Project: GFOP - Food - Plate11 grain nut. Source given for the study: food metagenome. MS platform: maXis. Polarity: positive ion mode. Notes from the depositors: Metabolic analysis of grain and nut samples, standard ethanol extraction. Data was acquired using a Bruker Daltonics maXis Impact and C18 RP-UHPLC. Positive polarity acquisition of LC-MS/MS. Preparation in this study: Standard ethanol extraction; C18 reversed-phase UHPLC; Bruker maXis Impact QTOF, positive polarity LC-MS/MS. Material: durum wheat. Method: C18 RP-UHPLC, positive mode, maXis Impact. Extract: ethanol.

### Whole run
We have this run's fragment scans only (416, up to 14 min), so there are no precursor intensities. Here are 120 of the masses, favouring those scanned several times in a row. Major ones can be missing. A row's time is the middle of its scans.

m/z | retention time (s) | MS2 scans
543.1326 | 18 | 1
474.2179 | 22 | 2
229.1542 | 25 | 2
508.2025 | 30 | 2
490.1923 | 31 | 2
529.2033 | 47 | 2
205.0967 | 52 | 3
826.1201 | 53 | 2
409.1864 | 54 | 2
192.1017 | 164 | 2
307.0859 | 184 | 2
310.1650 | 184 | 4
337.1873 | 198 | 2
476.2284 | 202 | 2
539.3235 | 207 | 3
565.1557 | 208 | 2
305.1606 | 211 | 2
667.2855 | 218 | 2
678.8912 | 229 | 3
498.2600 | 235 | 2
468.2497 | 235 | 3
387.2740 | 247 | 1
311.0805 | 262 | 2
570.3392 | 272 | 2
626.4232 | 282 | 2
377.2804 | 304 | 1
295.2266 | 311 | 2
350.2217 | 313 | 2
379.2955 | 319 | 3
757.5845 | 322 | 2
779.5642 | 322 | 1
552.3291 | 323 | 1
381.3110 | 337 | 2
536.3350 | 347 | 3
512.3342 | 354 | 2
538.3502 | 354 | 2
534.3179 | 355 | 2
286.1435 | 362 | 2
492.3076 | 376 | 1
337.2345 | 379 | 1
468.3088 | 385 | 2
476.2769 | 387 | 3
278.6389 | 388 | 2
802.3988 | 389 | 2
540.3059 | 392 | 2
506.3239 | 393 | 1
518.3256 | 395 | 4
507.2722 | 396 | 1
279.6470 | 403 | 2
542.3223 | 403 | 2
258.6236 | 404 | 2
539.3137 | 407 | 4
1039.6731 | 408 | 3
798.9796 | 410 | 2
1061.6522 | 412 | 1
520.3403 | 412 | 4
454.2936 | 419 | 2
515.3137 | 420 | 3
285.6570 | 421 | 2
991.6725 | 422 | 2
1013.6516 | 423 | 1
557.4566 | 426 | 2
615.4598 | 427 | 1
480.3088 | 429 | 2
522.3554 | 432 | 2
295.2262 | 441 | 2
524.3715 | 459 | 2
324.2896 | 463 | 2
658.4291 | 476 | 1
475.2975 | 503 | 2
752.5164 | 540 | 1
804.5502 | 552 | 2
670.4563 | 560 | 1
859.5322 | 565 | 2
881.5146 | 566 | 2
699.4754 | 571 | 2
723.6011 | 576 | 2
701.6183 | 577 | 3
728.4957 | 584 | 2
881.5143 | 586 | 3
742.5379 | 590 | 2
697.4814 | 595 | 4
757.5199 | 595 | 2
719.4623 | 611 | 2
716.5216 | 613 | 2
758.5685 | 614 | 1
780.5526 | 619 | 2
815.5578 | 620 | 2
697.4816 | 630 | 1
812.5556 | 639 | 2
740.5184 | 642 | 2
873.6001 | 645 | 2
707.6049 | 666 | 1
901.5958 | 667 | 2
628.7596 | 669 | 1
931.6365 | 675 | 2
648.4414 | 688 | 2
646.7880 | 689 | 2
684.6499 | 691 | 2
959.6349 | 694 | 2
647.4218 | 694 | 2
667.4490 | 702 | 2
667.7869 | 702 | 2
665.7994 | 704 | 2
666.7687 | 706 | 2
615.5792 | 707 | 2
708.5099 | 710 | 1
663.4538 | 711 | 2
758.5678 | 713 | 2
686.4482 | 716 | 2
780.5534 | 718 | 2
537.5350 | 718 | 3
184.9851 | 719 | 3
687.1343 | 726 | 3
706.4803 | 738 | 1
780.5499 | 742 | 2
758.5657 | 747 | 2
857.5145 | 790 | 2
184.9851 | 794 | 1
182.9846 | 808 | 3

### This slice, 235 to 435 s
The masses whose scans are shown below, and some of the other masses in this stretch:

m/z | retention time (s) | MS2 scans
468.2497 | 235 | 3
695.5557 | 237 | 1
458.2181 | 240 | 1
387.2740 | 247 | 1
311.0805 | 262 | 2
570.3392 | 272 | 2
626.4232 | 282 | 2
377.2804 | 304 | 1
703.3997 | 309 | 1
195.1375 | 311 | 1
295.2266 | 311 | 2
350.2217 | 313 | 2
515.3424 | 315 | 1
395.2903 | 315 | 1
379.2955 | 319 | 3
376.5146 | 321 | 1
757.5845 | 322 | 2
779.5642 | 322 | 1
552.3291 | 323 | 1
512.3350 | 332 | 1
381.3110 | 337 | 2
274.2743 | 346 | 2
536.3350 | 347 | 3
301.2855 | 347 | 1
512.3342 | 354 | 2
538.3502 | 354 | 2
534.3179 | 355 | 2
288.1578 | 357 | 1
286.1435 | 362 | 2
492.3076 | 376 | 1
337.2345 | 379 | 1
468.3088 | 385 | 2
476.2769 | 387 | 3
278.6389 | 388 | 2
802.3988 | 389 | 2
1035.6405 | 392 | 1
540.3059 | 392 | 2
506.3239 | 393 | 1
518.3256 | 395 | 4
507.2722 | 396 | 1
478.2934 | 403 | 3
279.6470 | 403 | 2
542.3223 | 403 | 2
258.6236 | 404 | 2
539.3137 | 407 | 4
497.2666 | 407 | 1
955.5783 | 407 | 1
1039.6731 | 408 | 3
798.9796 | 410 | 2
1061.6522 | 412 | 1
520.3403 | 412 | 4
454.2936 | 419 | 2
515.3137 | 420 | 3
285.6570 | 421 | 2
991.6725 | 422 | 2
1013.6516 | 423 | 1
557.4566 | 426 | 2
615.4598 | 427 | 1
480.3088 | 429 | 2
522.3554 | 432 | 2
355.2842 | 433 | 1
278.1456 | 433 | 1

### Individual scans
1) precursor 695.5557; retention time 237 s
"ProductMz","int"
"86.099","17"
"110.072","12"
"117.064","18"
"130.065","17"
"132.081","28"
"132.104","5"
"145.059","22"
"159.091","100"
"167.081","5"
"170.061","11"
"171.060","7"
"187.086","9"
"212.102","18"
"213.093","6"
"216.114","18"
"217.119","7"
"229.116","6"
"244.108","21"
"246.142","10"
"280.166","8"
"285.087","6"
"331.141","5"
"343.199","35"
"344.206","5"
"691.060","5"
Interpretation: Fragments with one fitting formula: 159.091 C10H11N2+, 132.081 C9H10N+, 130.065 C9H8N+.

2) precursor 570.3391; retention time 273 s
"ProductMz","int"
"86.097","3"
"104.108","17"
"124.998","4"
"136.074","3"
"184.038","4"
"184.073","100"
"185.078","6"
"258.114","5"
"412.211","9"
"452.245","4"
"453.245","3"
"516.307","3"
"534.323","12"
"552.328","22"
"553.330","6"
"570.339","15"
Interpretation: A weak lead: LPC 18:1;O3, C26H52NO10P, [M+H]+. (p = 0.91).
Peaks:
  104.108 = C5H14NO+
  184.073 = C5H15NO4P+
  258.114 = C15H16NO3+
  412.211 = C17H35NO8P+
  552.328 = C26H51NO9P+
  570.339 = C26H53NO10P+ precursor

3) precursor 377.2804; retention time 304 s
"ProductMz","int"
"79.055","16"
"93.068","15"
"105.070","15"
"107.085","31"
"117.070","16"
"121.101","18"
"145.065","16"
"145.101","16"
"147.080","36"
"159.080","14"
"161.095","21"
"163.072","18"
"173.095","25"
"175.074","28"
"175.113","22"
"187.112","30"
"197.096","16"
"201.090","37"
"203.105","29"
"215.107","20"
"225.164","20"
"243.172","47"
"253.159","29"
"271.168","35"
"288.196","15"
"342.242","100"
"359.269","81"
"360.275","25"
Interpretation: C22H37N2O3+; most likely C22H36N2O3 as [M+H]+. No structure assigned. (p = 0.71).
Peaks:
  79.055 = C6H7+
  105.070 = C8H9+
  107.085 = C8H11+
  117.070 = C9H9+
  121.101 = C9H13+
  145.065 = C10H9O+
  145.101 = C11H13+
  147.080 = C10H11O+
  159.080 = C11H11O+
  161.095 = C11H13O+
  173.095 = C12H13O+
  175.113 = C12H15O+
  187.112 = C13H15O+
  197.096 = C14H13O+
  201.090 = C13H13O2+
  288.196 = C18H26NO2+
  342.242 = C22H32NO2+
  359.269 = C22H35N2O2+

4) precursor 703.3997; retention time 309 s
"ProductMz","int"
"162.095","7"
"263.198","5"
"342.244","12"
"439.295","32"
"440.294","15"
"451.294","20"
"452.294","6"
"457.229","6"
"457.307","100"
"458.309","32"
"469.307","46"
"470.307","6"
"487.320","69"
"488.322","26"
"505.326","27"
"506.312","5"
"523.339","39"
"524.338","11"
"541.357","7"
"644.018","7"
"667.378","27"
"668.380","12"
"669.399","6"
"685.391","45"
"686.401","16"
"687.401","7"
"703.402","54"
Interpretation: Mass differences fit H2O to 685.391, 2 H2O to 667.378, C6H12O6 to 523.339. Tentative formulas, best first: C38H59N2O8S+, score 0.31.

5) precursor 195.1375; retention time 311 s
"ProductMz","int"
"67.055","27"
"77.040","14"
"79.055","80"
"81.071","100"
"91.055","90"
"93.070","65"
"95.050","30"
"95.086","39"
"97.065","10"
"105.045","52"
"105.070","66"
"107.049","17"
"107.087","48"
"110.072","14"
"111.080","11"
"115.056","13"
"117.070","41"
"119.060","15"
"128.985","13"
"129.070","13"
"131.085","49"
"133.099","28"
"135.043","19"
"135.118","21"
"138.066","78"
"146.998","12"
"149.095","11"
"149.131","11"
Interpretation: Ion formula C12H19O2+; adduct and structure open. (p = 1.00).
Peaks:
  67.055 = C5H7+
  79.055 = C6H7+
  91.055 = C7H7+
  93.070 = C7H9+
  95.050 = C6H7O+
  95.086 = C7H11+
  97.065 = C6H9O+
  105.070 = C8H9+
  107.049 = C7H7O+
  111.080 = C7H11O+
  117.070 = C9H9+
  129.070 = C10H9+
  131.085 = C10H11+
  135.118 = C10H15+
  149.095 = C10H13O+

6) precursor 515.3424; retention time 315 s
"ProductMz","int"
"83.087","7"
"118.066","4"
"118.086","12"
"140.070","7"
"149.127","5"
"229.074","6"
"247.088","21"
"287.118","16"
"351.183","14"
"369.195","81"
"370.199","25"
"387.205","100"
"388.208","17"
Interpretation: Fragments with one fitting formula: 149.127 C6H17N2O2+, 118.086 C5H12NO2+.

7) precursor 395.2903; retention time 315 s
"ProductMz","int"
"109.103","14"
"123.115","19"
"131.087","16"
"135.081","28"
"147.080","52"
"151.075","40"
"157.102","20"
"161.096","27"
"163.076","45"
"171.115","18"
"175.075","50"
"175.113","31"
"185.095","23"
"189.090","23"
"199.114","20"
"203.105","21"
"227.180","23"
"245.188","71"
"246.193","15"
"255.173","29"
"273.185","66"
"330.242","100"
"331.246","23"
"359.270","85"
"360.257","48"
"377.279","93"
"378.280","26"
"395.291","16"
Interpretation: Best ion formula, uncertain: C22H39N2O4+. This spectrum alone may not be enough to confirm it. (p = 0.60).
Peaks:
  131.087 = C10H11+
  135.081 = C9H11O+
  147.080 = C10H11O+
  151.075 = C9H11O2+
  157.102 = C12H13+
  161.096 = C11H13O+
  163.076 = C10H11O2+
  175.075 = C11H11O2+
  203.105 = C13H15O2+
  245.188 = C17H25O+
  330.242 = C21H32NO2+
  359.270 = C22H35N2O2+
  377.279 = C22H37N2O3+
  395.291 = C22H39N2O4+ precursor

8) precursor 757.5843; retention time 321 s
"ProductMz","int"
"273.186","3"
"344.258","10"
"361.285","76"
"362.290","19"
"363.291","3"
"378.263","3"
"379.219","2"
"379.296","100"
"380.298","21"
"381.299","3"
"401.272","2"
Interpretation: Possibly a dimer of the ion at 379.296. Tentative formulas, best first: C42H82N2O7P+, score 0.41.

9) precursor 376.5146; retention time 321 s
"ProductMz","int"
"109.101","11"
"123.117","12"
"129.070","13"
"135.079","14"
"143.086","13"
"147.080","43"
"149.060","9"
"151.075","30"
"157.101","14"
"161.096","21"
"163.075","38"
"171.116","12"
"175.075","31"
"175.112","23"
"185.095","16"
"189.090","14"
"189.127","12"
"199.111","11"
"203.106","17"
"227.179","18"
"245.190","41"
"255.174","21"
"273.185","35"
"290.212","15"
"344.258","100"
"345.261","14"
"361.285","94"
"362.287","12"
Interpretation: Fragments with one fitting formula: 157.101 C12H13+, 143.086 C11H11+, 129.070 C10H9+, 123.117 C9H15+, 109.101 C8H13+.

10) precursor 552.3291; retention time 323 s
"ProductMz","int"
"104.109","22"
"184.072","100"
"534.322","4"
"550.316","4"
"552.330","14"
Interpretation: A weak lead: LPC 18:2;O2, C26H50NO9P, [M+H]+. (p = 0.89).
Peaks:
  184.072 = C5H15NO4P+
  534.322 = C26H49NO8P+
  552.330 = C26H51NO9P+ precursor

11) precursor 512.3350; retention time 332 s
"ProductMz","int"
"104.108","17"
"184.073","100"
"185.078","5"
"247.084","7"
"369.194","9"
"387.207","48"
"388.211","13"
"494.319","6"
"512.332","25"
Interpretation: A weak lead: LPC 16:0;O, C24H50NO8P, [M+H]+. (p = 0.94).
Peaks:
  104.108 = C5H14NO+
  184.073 = C5H15NO4P+
  512.332 = C24H51NO8P+ precursor

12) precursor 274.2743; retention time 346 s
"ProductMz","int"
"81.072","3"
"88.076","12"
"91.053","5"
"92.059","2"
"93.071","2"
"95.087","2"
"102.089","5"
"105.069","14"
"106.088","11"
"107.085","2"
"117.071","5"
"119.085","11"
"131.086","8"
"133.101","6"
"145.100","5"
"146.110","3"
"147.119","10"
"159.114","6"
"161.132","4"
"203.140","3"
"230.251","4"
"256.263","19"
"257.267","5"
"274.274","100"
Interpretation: Ion formula C16H36NO2+; adduct and structure open.

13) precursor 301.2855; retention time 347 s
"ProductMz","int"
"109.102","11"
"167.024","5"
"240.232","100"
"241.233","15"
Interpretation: Likely lauramidopropyl dimethylamine oxide, CCCCCCCCCCCC(=O)NCCC[N+](C)(C)[O-] or a close isomer (C17H36N2O2, [M+H]+). (p = 0.76). Class: Fatty Acyls.
Peaks:
  109.102 = C8H13+
  240.232 = C15H30NO+

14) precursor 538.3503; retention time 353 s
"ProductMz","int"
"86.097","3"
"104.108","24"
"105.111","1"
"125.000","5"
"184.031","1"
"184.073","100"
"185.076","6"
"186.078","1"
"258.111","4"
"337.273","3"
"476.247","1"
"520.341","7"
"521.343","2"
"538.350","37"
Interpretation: Likely the lipid LPC 18:1;O (C26H52NO8P, [M+H]+). (p = 0.89).
Peaks:
  104.108 = C5H14NO+
  125.000 = C2H6O4P+
  184.073 = C5H15NO4P+
  520.341 = C26H51NO7P+
  538.350 = C26H53NO8P+ precursor

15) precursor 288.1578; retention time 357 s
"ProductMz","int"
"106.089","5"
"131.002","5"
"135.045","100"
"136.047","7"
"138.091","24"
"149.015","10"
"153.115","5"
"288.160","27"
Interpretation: Likely Piperanine, O=C(C=CCCc1ccc2c(c1)OCO2)N1CCCCC1 (C17H21NO3, [M+H]+). (p = 0.83). Class: Benzodioxoles.
Ranked candidates for C17H21NO3 [M+H]+:
  Piperanine, O=C(C=CCCc1ccc2c(c1)OCO2)N1CCCCC1: 83%
  none of these: 17%
Peaks:
  135.045 = C8H7O2+ methylenedioxybenzyl or methoxybenzoyl
  138.091 = C8H12NO+ (*C=CC(=O)N1CCCCC1)
  288.160 = C17H22NO3+ precursor

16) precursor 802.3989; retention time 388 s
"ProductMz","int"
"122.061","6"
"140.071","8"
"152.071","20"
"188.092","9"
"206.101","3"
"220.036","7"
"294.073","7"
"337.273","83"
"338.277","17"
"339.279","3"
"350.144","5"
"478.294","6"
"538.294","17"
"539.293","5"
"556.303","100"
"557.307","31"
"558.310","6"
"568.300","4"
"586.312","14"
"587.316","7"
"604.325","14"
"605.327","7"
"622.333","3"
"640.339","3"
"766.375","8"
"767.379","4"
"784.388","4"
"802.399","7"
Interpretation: Fragments with one fitting formula: 140.071 C7H10NO2+, 122.061 C7H8NO+.

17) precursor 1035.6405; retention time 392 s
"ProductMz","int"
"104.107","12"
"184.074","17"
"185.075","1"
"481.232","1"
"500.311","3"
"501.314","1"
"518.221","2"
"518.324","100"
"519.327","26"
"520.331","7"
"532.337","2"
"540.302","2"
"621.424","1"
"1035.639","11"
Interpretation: Best ion formula, uncertain: C52H97N2O14P2+. (p = 0.76). Class: Glycerophospholipids.
Peaks:
  104.107 = C5H14NO+
  184.074 = C5H15NO4P+
  1035.639 = C52H97N2O14P2+ precursor

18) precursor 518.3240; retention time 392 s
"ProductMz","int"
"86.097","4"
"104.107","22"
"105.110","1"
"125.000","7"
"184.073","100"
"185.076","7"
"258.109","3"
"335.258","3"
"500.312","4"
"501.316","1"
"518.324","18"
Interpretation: LPC 18:3, C26H48NO7P, [M+H]+; lysophosphatidylcholine by its class-specific fragments. The chain is known only by its carbons and double bonds.
Peaks:
  104.107 = C5H14NO+
  125.000 = C2H6O4P+
  184.073 = C5H15NO4P+
  500.312 = C26H47NO6P+
  518.324 = C26H49NO7P+ precursor

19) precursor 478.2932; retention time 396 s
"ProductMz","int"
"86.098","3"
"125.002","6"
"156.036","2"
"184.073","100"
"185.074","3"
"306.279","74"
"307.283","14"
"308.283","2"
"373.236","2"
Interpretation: Tentatively GP-NAE 18:2, CCCCCC=CCC=CCCCCCCCC(=O)NCCOP(=O)(O)OCC(O)CO or a related isomer (C23H44NO7P, [M+H]+). (p = 0.56). Class: Glycerophospholipids.
Peaks:
  184.073 = C5H15NO4P+
  306.279 = C20H36NO+

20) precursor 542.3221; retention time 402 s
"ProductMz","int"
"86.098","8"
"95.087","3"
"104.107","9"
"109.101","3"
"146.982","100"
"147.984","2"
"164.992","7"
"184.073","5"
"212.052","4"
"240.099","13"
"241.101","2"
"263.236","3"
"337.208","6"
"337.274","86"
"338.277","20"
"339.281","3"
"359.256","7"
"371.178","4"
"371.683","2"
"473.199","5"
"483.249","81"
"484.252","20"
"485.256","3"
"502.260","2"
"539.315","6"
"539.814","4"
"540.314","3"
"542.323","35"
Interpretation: C26H50NNaO7P+; most likely C26H50NO7P as [M+Na]+. No structure assigned. (p = 0.99). Class: Glycerophospholipids.
Peaks:
  104.107 = C5H14NO+
  146.982 = C2H5NaO4P+
  164.992 = C2H7NaO5P+
  337.274 = C21H37O3+
  483.249 = C23H41NaO7P+
  542.323 = C26H50NNaO7P+ precursor

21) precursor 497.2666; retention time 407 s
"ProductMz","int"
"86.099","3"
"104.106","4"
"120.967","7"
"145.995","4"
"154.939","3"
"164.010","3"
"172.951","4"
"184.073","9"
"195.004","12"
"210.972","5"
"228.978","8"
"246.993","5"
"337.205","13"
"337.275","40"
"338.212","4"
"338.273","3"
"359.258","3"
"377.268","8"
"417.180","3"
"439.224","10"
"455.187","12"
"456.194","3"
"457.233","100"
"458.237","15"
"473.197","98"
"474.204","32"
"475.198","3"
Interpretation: Best ion formula, uncertain: C24H43NaO7P+. Another ion of the same compound would help confirm this. (p = 0.74).
Peaks:
  195.004 = C3H9NaO6P+
  337.275 = C21H37O3+

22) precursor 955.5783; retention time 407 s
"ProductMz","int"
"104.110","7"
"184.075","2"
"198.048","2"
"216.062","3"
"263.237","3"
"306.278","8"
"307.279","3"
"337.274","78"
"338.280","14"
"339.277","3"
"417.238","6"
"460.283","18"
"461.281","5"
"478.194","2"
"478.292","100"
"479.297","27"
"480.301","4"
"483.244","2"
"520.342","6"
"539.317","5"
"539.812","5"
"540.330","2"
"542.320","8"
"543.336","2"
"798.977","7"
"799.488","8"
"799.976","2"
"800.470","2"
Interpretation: Comes out with scan 19, and the two masses fit one molecule, C23H44NO7P, as [M+H]+ there and [2M+H]+ here. That would make the ion C46H89N2O14P2+.
Peaks:
  306.278 = C20H36NO+
  337.274 = C21H37O3+
  478.292 = C23H45NO7P+

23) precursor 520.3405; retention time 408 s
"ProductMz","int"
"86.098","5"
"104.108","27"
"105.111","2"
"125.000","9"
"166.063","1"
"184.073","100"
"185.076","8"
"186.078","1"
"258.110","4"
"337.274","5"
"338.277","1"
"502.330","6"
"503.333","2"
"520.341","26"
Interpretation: LPC 18:2, C26H50NO7P, [M+H]+; lysophosphatidylcholine by its class-specific fragments.
Peaks:
  86.098 = C5H12N+
  104.108 = C5H14NO+
  125.000 = C2H6O4P+
  184.073 = C5H15NO4P+
  337.274 = C21H37O3+
  502.330 = C26H49NO6P+
  520.341 = C26H51NO7P+ precursor

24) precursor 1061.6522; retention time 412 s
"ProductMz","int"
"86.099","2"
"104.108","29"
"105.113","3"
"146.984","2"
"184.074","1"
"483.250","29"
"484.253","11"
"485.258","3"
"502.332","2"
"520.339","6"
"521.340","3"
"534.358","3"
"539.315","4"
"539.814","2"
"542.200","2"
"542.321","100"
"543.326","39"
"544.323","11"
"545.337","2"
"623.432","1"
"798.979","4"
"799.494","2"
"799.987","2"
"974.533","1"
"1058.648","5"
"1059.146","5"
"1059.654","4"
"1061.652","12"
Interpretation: Elutes with scan 23, and the two masses fit one molecule, C26H50NO7P, as [M+H]+ there and [2M+Na]+ here. That would make the ion C52H100N2NaO14P2+.

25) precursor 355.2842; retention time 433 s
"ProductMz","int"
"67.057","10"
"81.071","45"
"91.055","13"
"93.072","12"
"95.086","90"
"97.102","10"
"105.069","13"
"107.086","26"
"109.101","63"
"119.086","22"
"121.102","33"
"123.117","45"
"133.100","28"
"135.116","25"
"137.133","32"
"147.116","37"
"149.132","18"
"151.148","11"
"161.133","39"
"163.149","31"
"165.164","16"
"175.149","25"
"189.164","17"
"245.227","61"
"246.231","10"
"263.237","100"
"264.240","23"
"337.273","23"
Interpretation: C21H39O4+; most likely C21H38O4 as [M+H]+. No structure assigned. (p = 0.95).
Peaks:
  91.055 = C7H7+
  95.086 = C7H11+
  97.102 = C7H13+
  105.069 = C8H9+
  107.086 = C8H11+
  109.101 = C8H13+
  119.086 = C9H11+
  121.102 = C9H13+
  123.117 = C9H15+
  135.116 = C10H15+
  137.133 = C10H17+
  147.116 = C11H15+
  149.132 = C11H17+
  151.148 = C11H19+
  161.133 = C12H17+
  163.149 = C12H19+
  165.164 = C12H21+
  175.149 = C13H19+
  189.164 = C14H21+
  245.227 = C18H29+
  263.237 = C18H31O+
  337.273 = C21H37O3+

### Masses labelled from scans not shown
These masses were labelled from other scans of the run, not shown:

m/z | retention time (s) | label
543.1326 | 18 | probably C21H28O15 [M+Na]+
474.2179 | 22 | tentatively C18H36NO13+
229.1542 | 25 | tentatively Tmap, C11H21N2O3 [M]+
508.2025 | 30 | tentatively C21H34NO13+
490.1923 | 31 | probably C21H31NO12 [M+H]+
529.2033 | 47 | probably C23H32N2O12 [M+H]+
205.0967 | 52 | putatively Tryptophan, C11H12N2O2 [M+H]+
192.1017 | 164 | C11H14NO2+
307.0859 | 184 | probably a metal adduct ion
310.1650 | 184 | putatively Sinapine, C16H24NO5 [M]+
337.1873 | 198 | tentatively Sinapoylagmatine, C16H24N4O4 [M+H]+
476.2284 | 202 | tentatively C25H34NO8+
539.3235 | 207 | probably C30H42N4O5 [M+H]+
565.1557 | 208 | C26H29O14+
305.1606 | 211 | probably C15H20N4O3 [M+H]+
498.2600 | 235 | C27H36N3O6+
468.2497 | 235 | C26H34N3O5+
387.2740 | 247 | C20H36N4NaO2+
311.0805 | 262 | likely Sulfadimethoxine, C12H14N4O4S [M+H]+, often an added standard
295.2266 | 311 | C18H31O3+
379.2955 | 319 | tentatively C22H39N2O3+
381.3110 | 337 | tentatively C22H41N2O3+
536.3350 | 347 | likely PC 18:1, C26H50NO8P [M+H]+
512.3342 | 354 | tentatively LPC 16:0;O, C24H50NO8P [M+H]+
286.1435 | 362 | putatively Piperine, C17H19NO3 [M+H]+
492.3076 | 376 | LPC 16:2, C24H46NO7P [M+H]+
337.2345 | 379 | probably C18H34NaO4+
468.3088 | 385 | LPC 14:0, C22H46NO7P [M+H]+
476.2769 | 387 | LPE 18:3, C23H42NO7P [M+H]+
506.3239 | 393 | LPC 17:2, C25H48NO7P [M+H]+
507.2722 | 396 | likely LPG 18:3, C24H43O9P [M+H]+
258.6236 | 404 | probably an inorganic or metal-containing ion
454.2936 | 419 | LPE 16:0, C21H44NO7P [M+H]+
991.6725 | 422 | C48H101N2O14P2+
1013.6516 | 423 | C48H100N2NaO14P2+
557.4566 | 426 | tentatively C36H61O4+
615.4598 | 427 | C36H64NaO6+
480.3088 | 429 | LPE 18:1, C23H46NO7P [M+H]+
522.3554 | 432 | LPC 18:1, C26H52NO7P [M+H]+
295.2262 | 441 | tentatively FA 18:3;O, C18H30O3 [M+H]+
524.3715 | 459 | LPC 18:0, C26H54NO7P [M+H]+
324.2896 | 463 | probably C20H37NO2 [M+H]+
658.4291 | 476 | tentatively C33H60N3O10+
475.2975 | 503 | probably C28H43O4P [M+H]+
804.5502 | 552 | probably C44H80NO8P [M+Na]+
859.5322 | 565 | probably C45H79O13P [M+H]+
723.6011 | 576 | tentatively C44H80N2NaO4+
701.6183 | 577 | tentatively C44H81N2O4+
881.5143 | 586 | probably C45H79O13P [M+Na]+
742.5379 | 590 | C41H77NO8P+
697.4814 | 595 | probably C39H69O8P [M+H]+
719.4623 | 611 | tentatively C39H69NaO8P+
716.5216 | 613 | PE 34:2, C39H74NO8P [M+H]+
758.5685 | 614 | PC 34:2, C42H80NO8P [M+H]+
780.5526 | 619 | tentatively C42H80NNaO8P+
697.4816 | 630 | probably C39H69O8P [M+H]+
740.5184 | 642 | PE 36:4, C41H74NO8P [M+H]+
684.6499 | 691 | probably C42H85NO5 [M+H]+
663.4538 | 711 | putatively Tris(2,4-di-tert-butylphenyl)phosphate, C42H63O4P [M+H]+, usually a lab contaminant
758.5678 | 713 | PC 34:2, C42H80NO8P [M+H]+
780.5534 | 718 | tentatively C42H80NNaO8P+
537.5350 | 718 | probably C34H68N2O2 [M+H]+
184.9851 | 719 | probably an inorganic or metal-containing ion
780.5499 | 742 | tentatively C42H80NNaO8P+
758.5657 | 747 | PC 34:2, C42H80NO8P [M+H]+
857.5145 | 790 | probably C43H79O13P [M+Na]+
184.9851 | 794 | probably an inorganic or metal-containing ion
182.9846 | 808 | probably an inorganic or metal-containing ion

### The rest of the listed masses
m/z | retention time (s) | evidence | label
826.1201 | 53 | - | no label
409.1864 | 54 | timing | probably [2M+H]+ of the molecule that gives 205.0967 (putatively Tryptophan)
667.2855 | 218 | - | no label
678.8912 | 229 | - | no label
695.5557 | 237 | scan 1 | no label
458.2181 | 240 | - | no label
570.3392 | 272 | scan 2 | tentatively LPC 18:1;O3, C26H52NO10P [M+H]+
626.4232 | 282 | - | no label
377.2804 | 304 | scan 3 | probably C22H36N2O3 [M+H]+
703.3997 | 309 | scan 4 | no label
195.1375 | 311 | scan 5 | C12H19O2+
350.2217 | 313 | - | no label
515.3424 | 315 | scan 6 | no label
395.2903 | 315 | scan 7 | tentatively C22H39N2O4+
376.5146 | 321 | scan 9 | no label
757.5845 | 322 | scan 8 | no label
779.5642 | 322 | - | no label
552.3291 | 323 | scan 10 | tentatively LPC 18:2;O2, C26H50NO9P [M+H]+
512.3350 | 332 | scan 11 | tentatively LPC 16:0;O, C24H50NO8P [M+H]+
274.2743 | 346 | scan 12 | probably C16H36NO2+
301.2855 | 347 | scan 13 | likely lauramidopropyl dimethylamine oxide or an isomer, C17H36N2O2 [M+H]+, usually a lab contaminant
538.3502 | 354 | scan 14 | likely LPC 18:1;O, C26H52NO8P [M+H]+
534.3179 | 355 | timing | probably [M+Na]+ of the molecule that gives 512.3342 (tentatively LPC 16:0;O)
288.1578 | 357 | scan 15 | likely Piperanine, C17H21NO3 [M+H]+
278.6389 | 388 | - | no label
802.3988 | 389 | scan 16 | no label
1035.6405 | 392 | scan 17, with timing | probably [2M+H]+ of the molecule that gives 518.3256 (LPC 18:3)
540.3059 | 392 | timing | probably [M+Na]+ of the molecule that gives 518.3256 (LPC 18:3)
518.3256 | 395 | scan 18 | LPC 18:3, C26H48NO7P [M+H]+
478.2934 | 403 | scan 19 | tentatively GP-NAE 18:2 or an isomer, C23H44NO7P [M+H]+
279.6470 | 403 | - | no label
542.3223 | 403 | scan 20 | probably C26H50NO7P [M+Na]+
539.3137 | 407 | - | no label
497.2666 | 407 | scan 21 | tentatively C24H43NaO7P+
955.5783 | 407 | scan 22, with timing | probably [2M+H]+ of the molecule that gives 478.2934 (tentatively GP-NAE 18:2 or an isomer)
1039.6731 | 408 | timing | probably [2M+H]+ of the molecule that gives 520.3403 (LPC 18:2)
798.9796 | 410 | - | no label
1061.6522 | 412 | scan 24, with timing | probably [2M+Na]+ of the molecule that gives 520.3403 (LPC 18:2)
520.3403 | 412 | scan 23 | LPC 18:2, C26H50NO7P [M+H]+
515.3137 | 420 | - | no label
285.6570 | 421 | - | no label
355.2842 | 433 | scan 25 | probably C21H38O4 [M+H]+
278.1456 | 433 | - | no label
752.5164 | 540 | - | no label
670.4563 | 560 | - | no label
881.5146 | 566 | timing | probably [M+Na]+ of the molecule that gives 859.5322 (C45H79O13P)
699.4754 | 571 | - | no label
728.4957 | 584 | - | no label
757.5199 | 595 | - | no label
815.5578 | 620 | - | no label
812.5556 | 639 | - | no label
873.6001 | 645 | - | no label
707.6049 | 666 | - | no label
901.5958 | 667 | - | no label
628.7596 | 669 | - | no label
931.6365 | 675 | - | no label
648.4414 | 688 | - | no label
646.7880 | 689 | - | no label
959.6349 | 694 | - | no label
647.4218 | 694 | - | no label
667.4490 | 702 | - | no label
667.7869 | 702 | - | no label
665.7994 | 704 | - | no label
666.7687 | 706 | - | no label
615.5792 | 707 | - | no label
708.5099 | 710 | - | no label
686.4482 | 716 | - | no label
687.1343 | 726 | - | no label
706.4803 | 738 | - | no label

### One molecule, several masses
- At 52 s, 2 masses probably come from one molecule, putatively Tryptophan (C11H12N2O2): 205.0967 [M+H]+ and 409.1864 [2M+H]+.
- At 354 s, 2 masses probably come from one molecule, tentatively LPC 16:0;O (C24H50NO8P): 512.3342 [M+H]+ and 534.3179 [M+Na]+.
- At 395 s, 3 masses probably come from one molecule, LPC 18:3 (C26H48NO7P): 518.3256 [M+H]+, 540.3059 [M+Na]+ and 1035.6405 [2M+H]+.
- At 403 s, 2 masses probably come from one molecule, tentatively GP-NAE 18:2 or an isomer (C23H44NO7P): 478.2934 [M+H]+ and 955.5783 [2M+H]+.
- At 412 s, 3 masses probably come from one molecule, LPC 18:2 (C26H50NO7P): 520.3403 [M+H]+, 1039.6731 [2M+H]+ and 1061.6522 [2M+Na]+.
- At 565 s, 2 masses probably come from one molecule, C45H79O13P: 859.5322 [M+H]+ and 881.5146 [M+Na]+.